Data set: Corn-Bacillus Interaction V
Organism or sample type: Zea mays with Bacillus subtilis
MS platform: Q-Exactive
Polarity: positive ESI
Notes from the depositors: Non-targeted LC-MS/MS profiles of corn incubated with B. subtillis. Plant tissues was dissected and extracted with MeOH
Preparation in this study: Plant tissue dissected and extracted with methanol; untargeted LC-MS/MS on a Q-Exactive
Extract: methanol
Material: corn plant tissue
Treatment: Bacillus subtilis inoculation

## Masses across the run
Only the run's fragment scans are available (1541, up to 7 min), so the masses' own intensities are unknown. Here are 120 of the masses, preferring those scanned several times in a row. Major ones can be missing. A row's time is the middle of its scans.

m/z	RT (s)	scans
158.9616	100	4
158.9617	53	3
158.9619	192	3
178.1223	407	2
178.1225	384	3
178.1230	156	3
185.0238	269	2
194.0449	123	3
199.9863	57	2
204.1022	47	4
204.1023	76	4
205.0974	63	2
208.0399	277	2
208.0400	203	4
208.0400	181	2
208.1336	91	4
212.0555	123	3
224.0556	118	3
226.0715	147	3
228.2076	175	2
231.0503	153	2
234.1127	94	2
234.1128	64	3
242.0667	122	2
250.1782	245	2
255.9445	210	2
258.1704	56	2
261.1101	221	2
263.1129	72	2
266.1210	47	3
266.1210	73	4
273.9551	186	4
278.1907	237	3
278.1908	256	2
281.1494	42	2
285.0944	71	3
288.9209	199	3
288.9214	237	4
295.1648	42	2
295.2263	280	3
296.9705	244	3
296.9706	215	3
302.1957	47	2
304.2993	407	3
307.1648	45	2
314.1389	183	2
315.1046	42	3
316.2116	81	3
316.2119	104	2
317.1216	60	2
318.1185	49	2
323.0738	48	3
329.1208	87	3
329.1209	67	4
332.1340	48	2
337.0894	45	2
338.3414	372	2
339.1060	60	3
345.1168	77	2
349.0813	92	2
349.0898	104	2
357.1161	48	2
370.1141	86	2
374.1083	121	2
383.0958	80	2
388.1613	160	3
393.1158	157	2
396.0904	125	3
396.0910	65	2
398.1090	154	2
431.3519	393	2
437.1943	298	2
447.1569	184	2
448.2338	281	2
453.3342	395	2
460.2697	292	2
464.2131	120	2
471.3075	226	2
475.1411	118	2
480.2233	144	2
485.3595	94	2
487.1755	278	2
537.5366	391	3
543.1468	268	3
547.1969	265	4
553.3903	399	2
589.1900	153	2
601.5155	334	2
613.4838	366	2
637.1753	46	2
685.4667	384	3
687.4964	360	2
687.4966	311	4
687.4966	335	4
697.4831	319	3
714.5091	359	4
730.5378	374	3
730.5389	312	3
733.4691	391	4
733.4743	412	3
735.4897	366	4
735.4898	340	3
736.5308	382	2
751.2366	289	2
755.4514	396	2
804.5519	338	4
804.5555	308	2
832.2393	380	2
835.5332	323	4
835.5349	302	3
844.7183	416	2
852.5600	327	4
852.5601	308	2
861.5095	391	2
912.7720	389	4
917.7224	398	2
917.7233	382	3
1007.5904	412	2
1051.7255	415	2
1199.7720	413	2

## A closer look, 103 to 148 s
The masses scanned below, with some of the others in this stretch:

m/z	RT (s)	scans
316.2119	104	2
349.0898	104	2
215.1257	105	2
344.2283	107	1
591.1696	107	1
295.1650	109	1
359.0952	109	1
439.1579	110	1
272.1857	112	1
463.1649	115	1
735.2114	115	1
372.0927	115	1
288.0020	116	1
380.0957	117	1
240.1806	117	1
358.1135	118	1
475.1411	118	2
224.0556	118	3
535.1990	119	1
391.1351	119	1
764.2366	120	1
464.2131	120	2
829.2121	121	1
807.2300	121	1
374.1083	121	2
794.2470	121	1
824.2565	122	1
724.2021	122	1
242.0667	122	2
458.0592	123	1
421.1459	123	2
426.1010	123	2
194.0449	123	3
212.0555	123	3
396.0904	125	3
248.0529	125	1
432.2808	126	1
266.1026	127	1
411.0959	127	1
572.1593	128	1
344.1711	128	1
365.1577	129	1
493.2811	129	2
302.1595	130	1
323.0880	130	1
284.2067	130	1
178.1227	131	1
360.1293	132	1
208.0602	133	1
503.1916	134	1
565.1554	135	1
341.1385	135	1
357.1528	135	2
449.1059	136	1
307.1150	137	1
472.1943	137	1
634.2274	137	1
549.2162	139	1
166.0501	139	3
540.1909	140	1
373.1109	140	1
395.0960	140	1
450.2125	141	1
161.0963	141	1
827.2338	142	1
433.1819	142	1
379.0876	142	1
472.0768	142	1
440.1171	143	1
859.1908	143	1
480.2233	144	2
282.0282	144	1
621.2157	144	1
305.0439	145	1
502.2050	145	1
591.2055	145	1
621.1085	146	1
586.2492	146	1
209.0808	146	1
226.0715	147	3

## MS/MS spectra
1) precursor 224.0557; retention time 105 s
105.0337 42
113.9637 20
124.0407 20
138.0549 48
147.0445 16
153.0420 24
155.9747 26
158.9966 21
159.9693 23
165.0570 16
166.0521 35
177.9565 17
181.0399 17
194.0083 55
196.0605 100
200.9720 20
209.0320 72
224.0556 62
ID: The ion is C10H10NO5+. This scan alone may not settle the call. Estimated probability 0.95.
Annotated peaks:
  224.0556 C10H10NO5+ precursor
  209.0320 C9H7NO5+•
  196.0605 C9H10NO4+
  153.0420 C7H7NO3+•
  147.0445 C9H7O2+
  138.0549 C7H8NO2+
  105.0337 C7H5O+

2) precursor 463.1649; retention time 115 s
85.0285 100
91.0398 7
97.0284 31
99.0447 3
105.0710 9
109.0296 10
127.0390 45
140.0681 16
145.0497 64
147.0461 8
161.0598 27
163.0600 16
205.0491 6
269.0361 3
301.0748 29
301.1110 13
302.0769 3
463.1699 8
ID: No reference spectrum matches. Formula: undetermined. Neutral losses: C6H10O5 to 301.1110. By mass alone: 145.0497 C6H9O4+, 127.0390 C6H7O3+, 97.0284 C5H5O2+, 85.0285 C4H5O2+.

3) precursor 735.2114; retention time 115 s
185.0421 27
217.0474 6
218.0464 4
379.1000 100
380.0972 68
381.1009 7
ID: The ion is C32H40NaO18+. Estimated probability 0.93.
Annotated peaks:
  379.1000 C16H20NaO9+
  217.0474 C10H10NaO4+
  185.0421 C6H10NaO5+

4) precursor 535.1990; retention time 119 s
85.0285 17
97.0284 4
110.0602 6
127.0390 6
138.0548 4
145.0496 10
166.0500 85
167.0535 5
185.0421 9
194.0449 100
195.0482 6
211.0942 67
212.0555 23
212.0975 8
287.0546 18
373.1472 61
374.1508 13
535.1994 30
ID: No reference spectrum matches. Formula: undetermined. Neutral losses: C6H10O5 to 373.1472, C12H20O10 to 211.0942. By mass alone: 145.0496 C6H9O4+, 127.0390 C6H7O3+, 110.0602 C6H8NO+, 85.0285 C4H5O2+.

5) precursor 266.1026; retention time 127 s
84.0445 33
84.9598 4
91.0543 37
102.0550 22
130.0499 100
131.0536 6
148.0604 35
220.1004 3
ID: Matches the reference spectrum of N-Phenylacetylglutamic acid. Formula C13H15NO5, ion [M+H]+, structure C(=O)(O)CCC(NC(=O)Cc1ccccc1)C(=O)O. No standard was run, so an isomer is possible. Compound class: Organic acids and derivatives > Carboxylic acids and derivatives.
Annotated peaks:
  148.0604 C5H10NO4+ (piece *NC(CCC(=O)O)C(=O)O)
  130.0499 C5H8NO3+
  102.0550 C4H8NO2+
  91.0543 C7H7+ benzyl/tropylium
  84.0445 C4H6NO+

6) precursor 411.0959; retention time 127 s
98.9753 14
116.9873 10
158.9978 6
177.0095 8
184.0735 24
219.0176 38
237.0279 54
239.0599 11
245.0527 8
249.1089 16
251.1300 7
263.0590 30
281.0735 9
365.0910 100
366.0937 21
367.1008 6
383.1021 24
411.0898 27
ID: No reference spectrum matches. Formula: undetermined. Neutral losses: CO to 383.1021, CH2O2 to 365.0910.

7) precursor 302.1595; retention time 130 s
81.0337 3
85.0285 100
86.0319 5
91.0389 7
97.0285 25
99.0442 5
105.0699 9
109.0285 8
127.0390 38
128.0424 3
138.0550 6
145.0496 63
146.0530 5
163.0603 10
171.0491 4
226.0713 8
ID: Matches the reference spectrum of Phenylethyl 2-Glucoside. Formula C14H20O6, ion [M+NH4]+, structure OCC1OC(OCCc2ccccc2)C(O)C(O)C1O. Stereochemistry is not determined. (Organic oxygen compounds > Organooxygen compounds).
Annotated peaks:
  163.0603 C6H11O5+
  145.0496 C6H9O4+
  127.0390 C6H7O3+
  109.0285 C6H5O2+
  105.0699 C8H9+
  99.0442 C5H7O2+
  97.0285 C5H5O2+
  91.0389 C3H7O3+
  85.0285 C4H5O2+
  81.0337 C5H5O+

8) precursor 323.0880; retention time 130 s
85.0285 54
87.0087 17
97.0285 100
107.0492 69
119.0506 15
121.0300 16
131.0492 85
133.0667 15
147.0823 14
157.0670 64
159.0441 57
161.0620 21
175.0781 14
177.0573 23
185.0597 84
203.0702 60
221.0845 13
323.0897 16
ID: Appears at about the same time as scan 7, and together they fit one molecule, C14H20O6, as [M+NH4]+ there and [M+K]+ here. Without that clue: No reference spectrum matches. Ranked ion formulas (unconfirmed): C14H15N2O7+, score 0.66. If right, neutral C14H14N2O7, [M+H]+. Under C14H15N2O7+: peaks explained: 203.0702 C12H11O3+, 185.0597 C12H9O2+, 159.0441 C10H7O2+, 131.0492 C9H7O+, 107.0492 C7H7O+, 97.0285 C5H5O2+, 87.0087 C3H3O3+, 85.0285 C4H5O2+.

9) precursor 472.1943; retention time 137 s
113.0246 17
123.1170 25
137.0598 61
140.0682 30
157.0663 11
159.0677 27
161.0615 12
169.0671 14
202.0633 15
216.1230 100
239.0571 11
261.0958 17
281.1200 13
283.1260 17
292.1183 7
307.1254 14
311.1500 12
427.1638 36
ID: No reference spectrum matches. Formula: undetermined. By mass alone: 123.1170 C9H15+.

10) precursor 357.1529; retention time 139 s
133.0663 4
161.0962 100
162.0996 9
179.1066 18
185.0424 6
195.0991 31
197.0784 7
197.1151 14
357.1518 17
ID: Likely formula C15H26O8 ([M+Na]+, ion C15H26NaO8+). This scan alone may not settle the call. Estimated probability 0.90.
Annotated peaks:
  357.1518 C15H26NaO8+ precursor
  197.1151 C9H18NaO3+
  197.0784 C8H14NaO4+
  195.0991 C9H16NaO3+
  185.0424 C6H10NaO5+
  179.1066 C11H15O2+
  161.0962 C11H13O+

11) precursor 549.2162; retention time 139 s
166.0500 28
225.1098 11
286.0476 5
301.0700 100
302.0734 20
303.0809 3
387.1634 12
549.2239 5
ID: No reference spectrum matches. Formula: undetermined. Neutral losses: C6H10O5 to 387.1634, C12H20O10 to 225.1098.

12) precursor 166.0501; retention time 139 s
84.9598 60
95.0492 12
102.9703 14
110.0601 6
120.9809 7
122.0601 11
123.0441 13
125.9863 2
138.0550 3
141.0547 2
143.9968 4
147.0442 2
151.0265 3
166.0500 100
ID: The ion is C8H8NO3+. May be an in-source fragment.

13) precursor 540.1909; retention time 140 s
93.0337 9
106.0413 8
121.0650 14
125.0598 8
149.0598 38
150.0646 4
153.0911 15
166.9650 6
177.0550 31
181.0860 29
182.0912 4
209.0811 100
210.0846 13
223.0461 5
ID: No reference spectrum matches. Formula: undetermined. By mass alone: 125.0598 C7H9O2+, 121.0650 C8H9O+, 93.0337 C6H5O+.

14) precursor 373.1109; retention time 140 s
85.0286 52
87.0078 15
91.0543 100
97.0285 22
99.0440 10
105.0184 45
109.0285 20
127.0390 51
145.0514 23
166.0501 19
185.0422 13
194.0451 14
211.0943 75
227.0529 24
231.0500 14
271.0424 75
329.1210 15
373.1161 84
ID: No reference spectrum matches. Formula: undetermined. Neutral losses: CO2 to 329.1210, C6H10O4 to 227.0529. By mass alone: 127.0390 C6H7O3+, 109.0285 C6H5O2+, 105.0184 C3H5O4+, 99.0440 C5H7O2+, 97.0285 C5H5O2+, 91.0543 C7H7+, 87.0078 C3H3O3+, 85.0286 C4H5O2+. Often a marker: 91.0543 (benzyl or tropylium); isomers are possible.

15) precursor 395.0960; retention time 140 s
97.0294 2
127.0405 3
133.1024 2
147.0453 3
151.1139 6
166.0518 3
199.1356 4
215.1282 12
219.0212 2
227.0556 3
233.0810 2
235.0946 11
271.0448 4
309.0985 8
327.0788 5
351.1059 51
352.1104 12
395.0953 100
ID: Likely formula C16H20O10 ([M+Na]+, ion C16H20NaO10+). Estimated probability 0.89.
Annotated peaks:
  395.0953 C16H20NaO10+ precursor
  351.1059 C15H20NaO8+
  271.0448 C11H11O8+
  235.0946 C11H16NaO4+
  233.0810 C13H13O4+
  227.0556 C10H11O6+
  97.0294 C5H5O2+
Possible structures for C16H20O10 [M+Na]+ (probability):
  COc1ccc(OC2OC(COC(=O)CC(=O)O)C(O)C(O)C2O)cc1 (in silico) (16%)
  none of these (84%)

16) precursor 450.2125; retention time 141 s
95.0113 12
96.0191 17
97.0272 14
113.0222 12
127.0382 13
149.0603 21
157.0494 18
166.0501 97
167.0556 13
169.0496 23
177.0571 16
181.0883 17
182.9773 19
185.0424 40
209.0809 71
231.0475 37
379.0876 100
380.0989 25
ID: Tentative composition C23H32NO8+. Estimated probability 0.51.
Annotated peaks:
  209.0809 C11H13O4+
  181.0883 C13H11N+•
  177.0571 C13H7N+•
  169.0496 C8H9O4+
  166.0501 C8H8NO3+
  157.0494 C7H9O4+
  149.0603 C9H9O2+
  127.0382 C6H7O3+

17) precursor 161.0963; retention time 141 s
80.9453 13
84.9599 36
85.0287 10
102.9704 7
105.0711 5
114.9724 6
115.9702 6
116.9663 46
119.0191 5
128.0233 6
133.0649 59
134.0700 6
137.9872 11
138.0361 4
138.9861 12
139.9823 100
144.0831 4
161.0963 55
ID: Tentative composition C11H13O+. This scan alone may not settle the call. Some main peaks are unassigned, so the spectrum may be mixed.

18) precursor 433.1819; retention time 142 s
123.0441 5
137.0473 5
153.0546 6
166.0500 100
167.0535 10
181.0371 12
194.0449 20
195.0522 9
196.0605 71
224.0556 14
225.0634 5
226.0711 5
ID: Likely formula C18H25NO10 ([M+NH4]+, ion C18H29N2O10+). Estimated probability 0.81.
Annotated peaks:
  226.0711 C10H12NO5+
  224.0556 C10H10NO5+
  196.0605 C9H10NO4+
  194.0449 C9H8NO4+
  181.0371 C8H7NO4+•
  166.0500 C8H8NO3+
  153.0546 C8H9O3+
  123.0441 C7H7O2+

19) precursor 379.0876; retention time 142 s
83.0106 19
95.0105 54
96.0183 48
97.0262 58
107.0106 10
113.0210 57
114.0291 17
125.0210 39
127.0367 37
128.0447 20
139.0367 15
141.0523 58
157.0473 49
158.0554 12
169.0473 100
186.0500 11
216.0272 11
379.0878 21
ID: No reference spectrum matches. Formula: undetermined.

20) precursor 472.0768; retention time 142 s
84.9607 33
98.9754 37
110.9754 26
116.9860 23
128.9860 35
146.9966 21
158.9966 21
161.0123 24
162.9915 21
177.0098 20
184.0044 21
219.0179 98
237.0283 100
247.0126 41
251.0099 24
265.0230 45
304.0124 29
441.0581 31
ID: Likely metal adduct ion. Estimated probability 0.78.

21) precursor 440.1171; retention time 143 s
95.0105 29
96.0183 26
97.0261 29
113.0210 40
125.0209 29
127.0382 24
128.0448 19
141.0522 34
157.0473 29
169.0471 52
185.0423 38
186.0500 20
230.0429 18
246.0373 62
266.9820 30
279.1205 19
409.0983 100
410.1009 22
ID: Likely formula C17H23NO11 ([M+Na]+, ion C17H23NNaO11+). Estimated probability 0.77.
Annotated peaks:
  409.0983 C16H20NNaO10+•
  279.1205 C13H20NaO5+
  246.0373 C10H9NNaO5+
  230.0429 C10H9NNaO4+
  185.0423 C6H10NaO5+
  169.0471 C6H10NaO4+
  157.0473 C5H10NaO4+
  141.0522 C5H10NaO3+
  127.0382 C6H7O3+
  125.0209 C4H6NaO3+
  113.0210 C3H6NaO3+
  97.0261 C3H6NaO2+
  95.0105 C3H4NaO2+
Possible structures for C17H23NO11 [M+Na]+ (probability):
  HDM2BOA-glucoside, COc1ccc2c(c1OC)OC(OC1OC(CO)C(O)C(O)C1O)C(=O)N2OC (44%)
  none of these (56%)

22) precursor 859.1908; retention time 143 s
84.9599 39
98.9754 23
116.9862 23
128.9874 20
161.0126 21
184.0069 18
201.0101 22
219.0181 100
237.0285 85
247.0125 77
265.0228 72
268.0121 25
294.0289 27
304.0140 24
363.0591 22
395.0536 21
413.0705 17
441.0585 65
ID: Tentative composition C34H39N2O24+. Another ion of the same compound would help confirm this.

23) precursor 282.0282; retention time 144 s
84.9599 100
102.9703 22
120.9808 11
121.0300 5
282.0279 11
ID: Likely inorganic or metal-containing ion. Estimated probability 0.80.

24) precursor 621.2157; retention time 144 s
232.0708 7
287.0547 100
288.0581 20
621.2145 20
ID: Likely formula C28H38O14 ([M+Na]+, ion C28H38NaO14+). Estimated probability 1.00.
Annotated peaks:
  621.2145 C28H38NaO14+ precursor
  287.0547 C15H11O6+
Possible structures for C28H38O14 [M+Na]+ (probability):
  COc1cc(C(O)C(COC2OC(CO)C(O)C(O)C2O)Oc2c(OC)cc(CC=CO)cc2OC)cc(OC)c1O (10%)
  COc1cc(C(OC2OC(CO)C(O)C(O)C2O)C(CO)Oc2c(OC)cc(C=CCO)cc2OC)cc(OC)c1O (9%)
  COc1cc(C=CCO)cc(OC)c1OC(CO)C(O)c1cc(OC)c(OC2OC(CO)C(O)C(O)C2O)c(OC)c1 (4%)
  none of these (77%)

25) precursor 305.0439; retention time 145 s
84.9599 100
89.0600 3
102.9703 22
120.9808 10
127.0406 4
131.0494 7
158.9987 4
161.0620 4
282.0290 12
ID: Likely inorganic or metal-containing ion. Estimated probability 0.80.

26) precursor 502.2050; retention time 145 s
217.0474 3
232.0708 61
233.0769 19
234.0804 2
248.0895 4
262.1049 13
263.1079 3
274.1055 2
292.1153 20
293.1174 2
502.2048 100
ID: Likely formula C24H33NO9 ([M+Na]+, ion C24H33NNaO9+). Estimated probability 0.79.
Annotated peaks:
  502.2048 C24H33NNaO9+ precursor
  292.1153 C13H19NNaO5+
  262.1049 C12H17NNaO4+
  248.0895 C11H15NNaO4+
  232.0708 C11H13NaO4+•
  217.0474 C10H10NaO4+
Possible structures for C24H33NO9 [M+Na]+ (probability):
  COc1cc(C(NCCO)C(CO)Oc2c(OC)cc(C=CCO)cc2OC)cc(OC)c1O (in silico) (20%)
  none of these (80%)

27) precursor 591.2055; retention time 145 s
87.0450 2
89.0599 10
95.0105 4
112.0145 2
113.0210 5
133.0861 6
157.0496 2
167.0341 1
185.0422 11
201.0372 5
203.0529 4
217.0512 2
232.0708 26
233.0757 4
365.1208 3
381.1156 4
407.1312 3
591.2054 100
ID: Likely formula C27H36O13 ([M+Na]+, ion C27H36NaO13+). Estimated probability 0.99.
Annotated peaks:
  591.2054 C27H36NaO13+ precursor
  407.1312 C18H24NaO9+
  381.1156 C16H22NaO9+
  365.1208 C16H22NaO8+
  232.0708 C11H13NaO4+•
  203.0529 C6H12NaO6+
  201.0372 C6H10NaO6+
  185.0422 C6H10NaO5+
  167.0341 C8H7O4+
  157.0496 C7H9O4+
  133.0861 C6H13O3+
  113.0210 C3H6NaO3+
  95.0105 C3H4NaO2+
  89.0599 C4H9O2+
  87.0450 C4H7O2+
Possible structures for C27H36O13 [M+Na]+ (probability):
  Citrusin B, COc1cc(C(O)C(CO)Oc2c(OC)cc(C=CCO)cc2OC)ccc1OC1OC(CO)C(O)C(O)C1O (6%)
  COc1cc(C(O)C(COC2OC(CO)C(O)C(O)C2O)Oc2c(OC)cc(C=CCO)cc2OC)ccc1O (5%)
  Guaiacylglycerol beta-sinapyl ether 7-O-glucoside, COc1cc(C(OC2OC(CO)C(O)C(O)C2O)C(CO)Oc2c(OC)cc(C=CCO)cc2OC)ccc1O (5%)
  none of these (84%)

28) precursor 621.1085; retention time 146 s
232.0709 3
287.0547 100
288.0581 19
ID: Likely formula C27H25O17 ([M]+, ion C27H25O17+). Estimated probability 0.82. Likely class: Flavonoids.
Annotated peaks:
  287.0547 C15H11O6+
Possible structures for C27H25O17 [M]+ (probability):
  Cyanidin 3-(3'',6''-dimalonylglucoside), O=C(O)CC(=O)OCC1OC(Oc2cc3c(O)cc(O)cc3[o+]c2-c2ccc(O)c(O)c2)C(O)C(OC(=O)CC(=O)O)C1O (9%)
  O=C(O)CC(=O)OC1OC(CO)C(Oc2cc3c(O)cc(O)cc3[o+]c2-c2ccc(O)c(O)c2)C(O)C1OC(=O)CC(=O)O (7%)
  none of these (84%)

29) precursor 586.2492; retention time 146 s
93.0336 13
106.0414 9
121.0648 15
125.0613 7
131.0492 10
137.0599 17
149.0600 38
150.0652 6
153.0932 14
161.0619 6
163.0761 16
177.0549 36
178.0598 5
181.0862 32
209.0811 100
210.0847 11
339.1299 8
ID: Comes out with scan 27, and together they fit one molecule, C27H36O13, as [M+Na]+ there and [M+NH4]+ here. [M+NH4]+ of C27H36O13; a weak lead is Citrusin B, COc1cc(C(O)C(CO)Oc2c(OC)cc(C=CCO)cc2OC)ccc1OC1OC(CO)C(O)C(O)C1O or something close to it. Estimated probability 0.52.
Annotated peaks:
  339.1299 C13H23O10+
  209.0811 C11H13O4+
  181.0862 C10H13O3+
  177.0549 C10H9O3+
  163.0761 C10H11O2+
  149.0600 C9H9O2+
  137.0599 C8H9O2+
  131.0492 C9H7O+
  121.0648 C8H9O+
  93.0336 C6H5O+
Possible structures for C27H36O13 [M+NH4]+ (probability):
  Citrusin B, COc1cc(C(O)C(CO)Oc2c(OC)cc(C=CCO)cc2OC)ccc1OC1OC(CO)C(O)C(O)C1O (30%)
  Guaiacylglycerol beta-sinapyl ether 7-O-glucoside, COc1cc(C(OC2OC(CO)C(O)C(O)C2O)C(CO)Oc2c(OC)cc(C=CCO)cc2OC)ccc1O (11%)
  COc1cc(C(O)C(CO)Oc2c(OC)cc(C=CCOC3OC(CO)C(O)C(O)C3O)cc2OC)ccc1O (3%)
  none of these (56%)

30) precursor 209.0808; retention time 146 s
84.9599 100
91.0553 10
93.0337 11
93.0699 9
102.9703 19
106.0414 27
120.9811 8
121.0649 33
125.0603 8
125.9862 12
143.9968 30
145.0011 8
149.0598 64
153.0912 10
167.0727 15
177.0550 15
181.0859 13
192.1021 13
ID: The ion is C11H13O4+. Some main peaks are unassigned, so the spectrum may be mixed.

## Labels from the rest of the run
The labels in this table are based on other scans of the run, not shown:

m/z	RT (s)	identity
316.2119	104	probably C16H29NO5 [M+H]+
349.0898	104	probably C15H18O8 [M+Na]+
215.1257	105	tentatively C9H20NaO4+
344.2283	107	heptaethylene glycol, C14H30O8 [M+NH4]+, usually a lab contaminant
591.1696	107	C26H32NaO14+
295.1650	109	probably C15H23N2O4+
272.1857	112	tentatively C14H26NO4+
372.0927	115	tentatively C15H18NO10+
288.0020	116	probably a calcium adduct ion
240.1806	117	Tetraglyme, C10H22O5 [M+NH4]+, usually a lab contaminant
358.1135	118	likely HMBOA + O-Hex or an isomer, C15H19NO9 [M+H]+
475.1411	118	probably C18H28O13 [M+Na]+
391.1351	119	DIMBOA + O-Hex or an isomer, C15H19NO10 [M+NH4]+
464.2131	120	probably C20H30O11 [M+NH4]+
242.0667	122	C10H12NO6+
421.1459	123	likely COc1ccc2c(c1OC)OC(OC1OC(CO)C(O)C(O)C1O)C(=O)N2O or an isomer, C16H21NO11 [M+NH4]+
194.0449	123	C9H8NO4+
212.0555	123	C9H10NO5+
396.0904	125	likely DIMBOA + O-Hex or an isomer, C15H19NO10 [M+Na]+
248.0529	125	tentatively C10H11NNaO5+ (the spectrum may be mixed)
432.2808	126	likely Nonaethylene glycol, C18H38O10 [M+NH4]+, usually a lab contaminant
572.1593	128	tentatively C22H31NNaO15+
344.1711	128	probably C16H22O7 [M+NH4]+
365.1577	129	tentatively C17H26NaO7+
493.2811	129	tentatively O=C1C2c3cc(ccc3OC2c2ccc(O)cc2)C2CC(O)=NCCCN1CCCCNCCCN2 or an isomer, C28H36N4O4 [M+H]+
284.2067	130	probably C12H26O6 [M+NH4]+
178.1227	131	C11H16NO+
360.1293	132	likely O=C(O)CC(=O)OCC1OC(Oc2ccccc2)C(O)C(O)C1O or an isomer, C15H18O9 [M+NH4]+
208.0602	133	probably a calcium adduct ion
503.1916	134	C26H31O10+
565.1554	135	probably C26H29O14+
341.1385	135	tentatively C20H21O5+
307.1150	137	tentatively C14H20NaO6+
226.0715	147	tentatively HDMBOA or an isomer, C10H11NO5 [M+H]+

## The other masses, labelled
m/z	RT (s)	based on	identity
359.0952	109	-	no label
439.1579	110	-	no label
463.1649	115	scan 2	no label
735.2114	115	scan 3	C32H40NaO18+
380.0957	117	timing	probably [M+Na]+ of the molecule that gives 358.1135 (likely HMBOA + O-Hex or an isomer)
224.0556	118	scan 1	probably C10H10NO5+
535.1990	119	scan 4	no label
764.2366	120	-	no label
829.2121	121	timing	probably [2M+Na]+ of the molecule that gives 421.1459 (C16H21NO11)
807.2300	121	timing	probably [2M+H]+ of the molecule that gives 421.1459 (C16H21NO11)
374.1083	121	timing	probably [M+H]+ of the molecule that gives 391.1351 (DIMBOA + O-Hex or an isomer)
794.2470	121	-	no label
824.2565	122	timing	probably [2M+NH4]+ of the molecule that gives 421.1459 (C16H21NO11)
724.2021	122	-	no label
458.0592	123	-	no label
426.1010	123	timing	probably [M+Na]+ of the molecule that gives 421.1459 (C16H21NO11)
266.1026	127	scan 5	putatively N-Phenylacetylglutamic acid, C13H15NO5 [M+H]+
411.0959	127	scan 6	no label
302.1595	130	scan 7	putatively Phenylethyl 2-Glucoside or an isomer, C14H20O6 [M+NH4]+
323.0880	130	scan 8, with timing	probably [M+K]+ of the molecule that gives 302.1595 (putatively Phenylethyl 2-Glucoside or an isomer)
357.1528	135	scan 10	probably C15H26O8 [M+Na]+
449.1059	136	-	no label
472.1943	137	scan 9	no label
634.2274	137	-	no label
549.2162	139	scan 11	no label
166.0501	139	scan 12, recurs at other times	probably C8H8NO3+ (perhaps background, or a peak's tail)
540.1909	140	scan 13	no label
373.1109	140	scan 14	no label
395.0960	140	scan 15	probably C16H20O10 [M+Na]+
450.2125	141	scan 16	tentatively C23H32NO8+
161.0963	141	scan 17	tentatively C11H13O+ (the spectrum may be mixed)
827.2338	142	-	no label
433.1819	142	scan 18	probably C18H25NO10 [M+NH4]+
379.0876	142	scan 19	no label
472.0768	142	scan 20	probably a metal adduct ion
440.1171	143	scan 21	probably C17H23NO11 [M+Na]+
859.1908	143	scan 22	tentatively C34H39N2O24+
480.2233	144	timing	probably [M+H]+ of the molecule that gives 502.2050 (C24H33NO9)
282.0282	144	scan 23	probably an inorganic or metal-containing ion
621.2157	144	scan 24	probably C28H38O14 [M+Na]+
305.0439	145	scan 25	probably an inorganic or metal-containing ion
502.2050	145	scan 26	probably C24H33NO9 [M+Na]+
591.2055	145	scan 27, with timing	probably [M+Na]+ of the molecule that gives 586.2492 (tentatively Citrusin B or an isomer)
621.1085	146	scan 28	probably C27H25O17 [M]+
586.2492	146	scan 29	tentatively Citrusin B or an isomer, C27H36O13 [M+NH4]+
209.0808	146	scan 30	probably C11H13O4+ (the spectrum may be mixed)

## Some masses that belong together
- At 118 s, 2 masses probably come from one molecule, likely HMBOA + O-Hex or an isomer (C15H19NO9): 358.1135 [M+H]+ and 380.0957 [M+Na]+.
- At 119 s, 2 masses probably come from one molecule, DIMBOA + O-Hex or an isomer (C15H19NO10): 391.1351 [M+NH4]+ and 374.1083 [M+H]+.
- At 123 s, 5 masses probably come from one molecule, likely COc1ccc2c(c1OC)OC(OC1OC(CO)C(O)C(O)C1O)C(=O)N2O or an isomer (C16H21NO11): 421.1459 [M+NH4]+, 426.1010 [M+Na]+, 807.2300 [2M+H]+, 829.2121 [2M+Na]+ and 824.2565 [2M+NH4]+.
- At 130 s, 2 masses probably come from one molecule, putatively Phenylethyl 2-Glucoside or an isomer (C14H20O6): 302.1595 [M+NH4]+ and 323.0880 [M+K]+.
- At 145 s, 2 masses probably come from one molecule, C24H33NO9: 502.2050 [M+Na]+ and 480.2233 [M+H]+.
- At 146 s, 2 masses probably come from one molecule, tentatively Citrusin B or an isomer (C27H36O13): 586.2492 [M+NH4]+ and 591.2055 [M+Na]+.